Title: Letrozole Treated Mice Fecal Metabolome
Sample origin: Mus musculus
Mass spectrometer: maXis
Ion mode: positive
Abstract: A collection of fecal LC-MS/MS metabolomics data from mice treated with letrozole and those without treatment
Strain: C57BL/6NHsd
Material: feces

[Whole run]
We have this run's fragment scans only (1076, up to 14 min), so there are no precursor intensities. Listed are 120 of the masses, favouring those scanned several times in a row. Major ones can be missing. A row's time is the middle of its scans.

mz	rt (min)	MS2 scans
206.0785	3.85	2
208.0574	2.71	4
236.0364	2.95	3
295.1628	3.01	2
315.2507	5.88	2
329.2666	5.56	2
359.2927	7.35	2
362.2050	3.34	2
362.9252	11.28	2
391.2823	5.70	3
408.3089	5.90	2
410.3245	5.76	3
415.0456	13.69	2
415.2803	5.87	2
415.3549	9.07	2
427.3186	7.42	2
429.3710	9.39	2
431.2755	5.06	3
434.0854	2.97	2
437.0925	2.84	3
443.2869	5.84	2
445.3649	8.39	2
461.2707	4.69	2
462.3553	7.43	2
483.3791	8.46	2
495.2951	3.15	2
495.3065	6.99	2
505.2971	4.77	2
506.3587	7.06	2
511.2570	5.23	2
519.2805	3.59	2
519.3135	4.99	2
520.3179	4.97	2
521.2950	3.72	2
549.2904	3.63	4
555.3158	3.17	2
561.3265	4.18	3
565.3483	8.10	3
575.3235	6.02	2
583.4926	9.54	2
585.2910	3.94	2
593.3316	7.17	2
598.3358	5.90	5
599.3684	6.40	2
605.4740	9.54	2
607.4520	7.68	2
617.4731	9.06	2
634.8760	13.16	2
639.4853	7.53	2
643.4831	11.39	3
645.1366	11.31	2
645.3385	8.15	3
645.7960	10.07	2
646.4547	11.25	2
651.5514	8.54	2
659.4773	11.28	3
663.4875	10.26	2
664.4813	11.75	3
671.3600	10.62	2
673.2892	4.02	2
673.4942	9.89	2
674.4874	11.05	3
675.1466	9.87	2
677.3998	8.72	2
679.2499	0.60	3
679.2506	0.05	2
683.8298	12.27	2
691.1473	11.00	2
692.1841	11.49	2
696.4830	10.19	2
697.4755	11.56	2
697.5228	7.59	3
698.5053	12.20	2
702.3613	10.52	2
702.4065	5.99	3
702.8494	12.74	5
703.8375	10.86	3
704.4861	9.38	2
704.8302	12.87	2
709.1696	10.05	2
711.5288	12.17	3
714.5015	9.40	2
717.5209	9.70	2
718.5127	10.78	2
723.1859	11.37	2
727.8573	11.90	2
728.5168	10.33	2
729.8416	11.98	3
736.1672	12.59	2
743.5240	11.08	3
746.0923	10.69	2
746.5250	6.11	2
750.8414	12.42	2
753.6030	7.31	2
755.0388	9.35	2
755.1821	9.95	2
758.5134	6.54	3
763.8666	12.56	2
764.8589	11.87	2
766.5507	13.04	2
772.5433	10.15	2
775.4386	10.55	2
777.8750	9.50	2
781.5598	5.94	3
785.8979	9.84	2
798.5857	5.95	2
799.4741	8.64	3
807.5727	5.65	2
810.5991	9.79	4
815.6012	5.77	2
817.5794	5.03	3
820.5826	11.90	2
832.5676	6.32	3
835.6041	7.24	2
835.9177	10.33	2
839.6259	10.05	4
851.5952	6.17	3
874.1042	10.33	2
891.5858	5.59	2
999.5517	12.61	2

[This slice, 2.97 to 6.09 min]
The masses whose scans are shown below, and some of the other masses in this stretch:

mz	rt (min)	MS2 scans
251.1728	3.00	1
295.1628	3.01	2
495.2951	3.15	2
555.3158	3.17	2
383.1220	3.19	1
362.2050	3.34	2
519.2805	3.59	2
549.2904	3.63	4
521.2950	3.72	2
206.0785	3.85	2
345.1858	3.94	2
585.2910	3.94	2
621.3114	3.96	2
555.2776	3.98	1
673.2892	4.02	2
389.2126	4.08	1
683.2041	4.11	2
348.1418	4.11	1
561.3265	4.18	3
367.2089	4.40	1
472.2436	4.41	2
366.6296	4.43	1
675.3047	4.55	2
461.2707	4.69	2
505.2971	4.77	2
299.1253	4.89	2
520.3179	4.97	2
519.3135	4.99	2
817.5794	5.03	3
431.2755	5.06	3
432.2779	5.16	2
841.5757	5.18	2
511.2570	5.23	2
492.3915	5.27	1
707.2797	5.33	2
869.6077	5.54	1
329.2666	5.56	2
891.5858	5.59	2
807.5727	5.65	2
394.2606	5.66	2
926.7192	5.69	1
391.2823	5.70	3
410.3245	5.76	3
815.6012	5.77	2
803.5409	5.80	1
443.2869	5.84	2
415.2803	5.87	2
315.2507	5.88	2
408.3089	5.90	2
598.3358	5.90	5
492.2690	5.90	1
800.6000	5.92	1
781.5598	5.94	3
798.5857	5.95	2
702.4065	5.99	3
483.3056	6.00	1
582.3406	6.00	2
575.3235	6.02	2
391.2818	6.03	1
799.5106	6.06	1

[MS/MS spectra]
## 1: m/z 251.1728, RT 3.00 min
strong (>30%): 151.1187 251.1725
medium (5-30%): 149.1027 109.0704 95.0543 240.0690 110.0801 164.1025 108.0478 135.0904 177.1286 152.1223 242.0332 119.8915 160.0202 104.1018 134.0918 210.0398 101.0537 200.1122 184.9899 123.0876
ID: Ion formula probably C14H23N2O2+. The call may need more than this one scan. Much of the strong signal is not assigned to this ion.

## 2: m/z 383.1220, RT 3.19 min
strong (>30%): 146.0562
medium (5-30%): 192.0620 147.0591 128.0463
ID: Composition C20H19N2O6+; not identified further. Confidence 0.98.

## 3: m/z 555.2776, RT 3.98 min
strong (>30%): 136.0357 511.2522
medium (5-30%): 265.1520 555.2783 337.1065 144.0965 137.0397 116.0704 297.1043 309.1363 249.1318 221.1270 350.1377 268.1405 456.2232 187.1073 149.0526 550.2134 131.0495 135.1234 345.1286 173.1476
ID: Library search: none. Formula: undetermined. By mass alone: 116.0704 C5H10NO2+.

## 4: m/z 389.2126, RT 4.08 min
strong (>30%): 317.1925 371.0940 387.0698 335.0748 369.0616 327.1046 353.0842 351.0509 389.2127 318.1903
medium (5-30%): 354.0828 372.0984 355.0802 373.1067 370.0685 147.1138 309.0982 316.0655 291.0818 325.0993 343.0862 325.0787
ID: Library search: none. Formula: undetermined.

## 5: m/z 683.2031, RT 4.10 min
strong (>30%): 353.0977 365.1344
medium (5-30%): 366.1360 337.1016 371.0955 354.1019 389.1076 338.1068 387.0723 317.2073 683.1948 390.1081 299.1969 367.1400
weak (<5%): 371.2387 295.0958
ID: Composition C36H36NaO12+; not identified further. Confidence 0.94.
Assigned peaks:
  683.1948 = C36H36NaO12+ (precursor)
  371.0955 = C16H19O10+
  295.0958 = C9H20NaO9+

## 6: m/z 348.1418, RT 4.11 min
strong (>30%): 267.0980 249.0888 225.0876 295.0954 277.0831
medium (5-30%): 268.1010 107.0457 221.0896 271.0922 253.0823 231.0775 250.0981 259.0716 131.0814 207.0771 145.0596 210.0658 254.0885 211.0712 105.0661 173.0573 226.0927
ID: C18H22NO6+; most likely C18H18O6 as [M+NH4]+. No structure assigned. Confidence 0.96.
Assigned peaks:
  277.0831 = C18H13O3+
  271.0922 = C16H15O4+ loss of C2H7NO2
  267.0980 = C17H15O3+
  259.0716 = C18H11O2+
  253.0823 = C16H13O3+
  249.0888 = C17H13O2+
  231.0775 = C17H11O+
  225.0876 = C15H13O2+ loss of C3H9NO4
  207.0771 = C15H11O+
  173.0573 = C11H9O2+ loss of C7H13NO4

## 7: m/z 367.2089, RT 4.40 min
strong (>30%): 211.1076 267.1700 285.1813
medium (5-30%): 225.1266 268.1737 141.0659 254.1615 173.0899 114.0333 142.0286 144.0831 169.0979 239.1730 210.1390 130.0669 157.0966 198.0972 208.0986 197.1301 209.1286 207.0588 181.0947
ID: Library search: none. Formula: undetermined. By mass alone: 173.0899 C7H13N2O3+.

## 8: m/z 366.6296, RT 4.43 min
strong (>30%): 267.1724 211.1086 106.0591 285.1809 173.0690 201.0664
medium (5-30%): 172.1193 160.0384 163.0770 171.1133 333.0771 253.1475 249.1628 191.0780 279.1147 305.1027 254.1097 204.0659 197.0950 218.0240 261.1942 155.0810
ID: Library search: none. Formula: undetermined.

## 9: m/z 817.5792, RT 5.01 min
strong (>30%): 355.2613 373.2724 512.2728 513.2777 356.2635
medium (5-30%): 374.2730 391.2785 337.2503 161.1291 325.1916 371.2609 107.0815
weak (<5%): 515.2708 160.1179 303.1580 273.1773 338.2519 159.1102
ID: Composition C48H81O10+; not identified further.

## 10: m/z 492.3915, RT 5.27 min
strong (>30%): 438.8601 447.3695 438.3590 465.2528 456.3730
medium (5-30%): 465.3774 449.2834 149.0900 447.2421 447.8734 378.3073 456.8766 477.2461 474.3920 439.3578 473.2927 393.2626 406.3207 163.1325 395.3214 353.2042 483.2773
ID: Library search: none. Formula: undetermined. Precursor loses HCN to 465.3774. By mass alone: 149.0900 C5H13N2O3+.

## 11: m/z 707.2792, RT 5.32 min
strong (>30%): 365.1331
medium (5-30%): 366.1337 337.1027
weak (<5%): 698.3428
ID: Ion formula probably C40H44NaO10+. This ion alone may not settle the call. Confidence 0.53.

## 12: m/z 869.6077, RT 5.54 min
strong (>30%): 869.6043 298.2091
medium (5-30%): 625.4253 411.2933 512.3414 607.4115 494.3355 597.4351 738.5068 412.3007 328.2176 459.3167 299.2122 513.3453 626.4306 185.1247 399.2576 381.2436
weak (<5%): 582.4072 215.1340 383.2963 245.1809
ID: C43H81N8O10+; most likely C43H80N8O10 as [M+H]+. No structure assigned. Confidence 0.84. Class: Carboxylic acids and derivatives.
Assigned peaks:
  582.4072 = C31H56N3O7+
  512.3414 = C25H46N5O6+
  494.3355 = C23H48N3O8+
  383.2963 = C20H39N4O3+
  298.2091 = C15H28N3O3+
  245.1809 = C8H21N8O+

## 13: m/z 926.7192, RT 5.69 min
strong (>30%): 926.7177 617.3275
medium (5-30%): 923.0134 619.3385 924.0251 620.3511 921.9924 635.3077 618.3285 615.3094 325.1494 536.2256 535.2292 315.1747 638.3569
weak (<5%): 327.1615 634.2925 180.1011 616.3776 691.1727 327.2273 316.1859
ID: Ion formula probably C60H96NO6+.

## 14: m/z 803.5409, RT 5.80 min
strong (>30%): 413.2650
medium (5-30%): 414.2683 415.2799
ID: Composition C48H76NaO8+; not identified further. Confidence 1.00. Class: Steroids and steroid derivatives.
Assigned peaks:
  413.2650 = C26H37O4+

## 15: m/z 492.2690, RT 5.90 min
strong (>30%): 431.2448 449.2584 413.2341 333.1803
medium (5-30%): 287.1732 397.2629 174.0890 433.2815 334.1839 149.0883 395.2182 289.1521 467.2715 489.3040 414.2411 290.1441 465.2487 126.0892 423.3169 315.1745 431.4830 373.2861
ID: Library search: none. Formula: undetermined. Precursor loses HNCO to 449.2584.

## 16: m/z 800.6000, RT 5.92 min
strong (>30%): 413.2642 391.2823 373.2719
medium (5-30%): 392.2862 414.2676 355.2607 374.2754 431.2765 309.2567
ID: Ion formula probably C48H82NO8+. This ion alone may not settle the call. Confidence 0.78.
Assigned peaks:
  431.2765 = C26H39O5+
  413.2642 = C26H37O4+
  355.2607 = C24H35O2+

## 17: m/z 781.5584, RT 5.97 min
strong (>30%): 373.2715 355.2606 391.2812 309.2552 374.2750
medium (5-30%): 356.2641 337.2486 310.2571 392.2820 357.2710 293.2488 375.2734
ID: Composition C48H77O8+; not identified further. Confidence 1.00. Class: Steroids and steroid derivatives.
Assigned peaks:
  391.2812 = C24H39O4+
  373.2715 = C24H37O3+
  355.2606 = C24H35O2+
  337.2486 = C24H33O+
  309.2552 = C23H33+

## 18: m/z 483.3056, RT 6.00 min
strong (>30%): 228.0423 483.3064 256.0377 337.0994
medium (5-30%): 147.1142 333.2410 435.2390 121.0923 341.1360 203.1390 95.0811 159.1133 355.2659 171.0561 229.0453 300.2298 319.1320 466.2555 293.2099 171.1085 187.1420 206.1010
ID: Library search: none. Formula: undetermined.

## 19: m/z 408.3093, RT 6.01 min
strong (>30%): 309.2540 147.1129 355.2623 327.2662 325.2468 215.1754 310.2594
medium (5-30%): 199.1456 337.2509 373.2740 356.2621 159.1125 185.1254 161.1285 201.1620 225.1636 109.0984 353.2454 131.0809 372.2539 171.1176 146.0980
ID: Composition C24H42NO4+; not identified further. A better scan would help confirm this.

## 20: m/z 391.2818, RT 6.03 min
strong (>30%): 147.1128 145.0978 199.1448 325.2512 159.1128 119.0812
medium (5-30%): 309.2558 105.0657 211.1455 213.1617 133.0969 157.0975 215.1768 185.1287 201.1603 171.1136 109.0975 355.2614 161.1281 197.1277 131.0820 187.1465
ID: Composition C24H39O4+; not identified further. A better scan would help confirm this. Much of the strong signal is not assigned to this ion.

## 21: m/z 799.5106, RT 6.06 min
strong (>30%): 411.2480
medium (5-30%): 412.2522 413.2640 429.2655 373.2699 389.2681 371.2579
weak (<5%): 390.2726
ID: Composition C48H72NaO8+; not identified further. Confidence 0.99. Class: Steroids and steroid derivatives.
Assigned peaks:
  373.2699 = C24H37O3+

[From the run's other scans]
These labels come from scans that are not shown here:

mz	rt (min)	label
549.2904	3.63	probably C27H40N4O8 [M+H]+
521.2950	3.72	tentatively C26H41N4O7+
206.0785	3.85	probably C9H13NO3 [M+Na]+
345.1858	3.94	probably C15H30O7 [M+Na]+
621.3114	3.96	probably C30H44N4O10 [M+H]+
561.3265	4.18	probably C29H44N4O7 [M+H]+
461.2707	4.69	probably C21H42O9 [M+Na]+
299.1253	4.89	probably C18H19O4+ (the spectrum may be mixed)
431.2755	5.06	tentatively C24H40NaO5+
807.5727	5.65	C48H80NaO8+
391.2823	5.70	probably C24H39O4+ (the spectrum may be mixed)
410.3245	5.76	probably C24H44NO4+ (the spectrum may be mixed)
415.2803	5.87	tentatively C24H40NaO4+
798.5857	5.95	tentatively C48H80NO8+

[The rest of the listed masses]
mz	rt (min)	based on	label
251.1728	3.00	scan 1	tentatively C14H23N2O2+ (the spectrum may be mixed)
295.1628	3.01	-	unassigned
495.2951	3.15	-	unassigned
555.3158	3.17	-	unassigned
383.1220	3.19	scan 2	C20H19N2O6+
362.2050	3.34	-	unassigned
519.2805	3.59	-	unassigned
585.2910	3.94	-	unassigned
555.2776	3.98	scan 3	unassigned
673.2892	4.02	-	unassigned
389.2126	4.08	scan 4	unassigned
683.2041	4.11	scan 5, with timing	probably [2M+Na]+ of the molecule that gives 348.1418 (C18H18O6)
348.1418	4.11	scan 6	probably C18H18O6 [M+NH4]+
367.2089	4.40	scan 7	unassigned
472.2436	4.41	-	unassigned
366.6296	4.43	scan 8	unassigned
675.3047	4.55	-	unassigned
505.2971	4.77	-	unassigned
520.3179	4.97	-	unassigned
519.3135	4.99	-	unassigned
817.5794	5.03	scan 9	probably C48H81O10+
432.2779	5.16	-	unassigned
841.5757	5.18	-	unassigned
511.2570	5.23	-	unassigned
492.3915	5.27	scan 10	unassigned
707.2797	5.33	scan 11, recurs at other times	tentatively C40H44NaO10+ (perhaps background, or a peak's tail)
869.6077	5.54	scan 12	probably C43H80N8O10 [M+H]+
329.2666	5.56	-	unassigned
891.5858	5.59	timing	probably [M+Na]+ of the molecule that gives 869.6077 (C43H80N8O10)
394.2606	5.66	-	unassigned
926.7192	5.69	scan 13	tentatively C60H96NO6+
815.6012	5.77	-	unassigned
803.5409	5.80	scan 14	C48H76NaO8+
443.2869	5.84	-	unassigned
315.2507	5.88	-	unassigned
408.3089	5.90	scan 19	probably C24H42NO4+
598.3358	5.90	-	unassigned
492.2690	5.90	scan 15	unassigned
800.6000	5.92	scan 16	tentatively C48H82NO8+
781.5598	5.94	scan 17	C48H77O8+
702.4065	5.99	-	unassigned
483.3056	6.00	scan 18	unassigned
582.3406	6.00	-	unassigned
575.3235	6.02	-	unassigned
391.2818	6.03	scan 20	probably C24H39O4+ (the spectrum may be mixed)
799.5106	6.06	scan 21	C48H72NaO8+

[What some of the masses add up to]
- At 4.11 min, 2 masses probably come from one molecule, C18H18O6: 348.1418 [M+NH4]+ and 683.2041 [2M+Na]+.
- At 5.54 min, 2 masses probably come from one molecule, C43H80N8O10: 869.6077 [M+H]+ and 891.5858 [M+Na]+.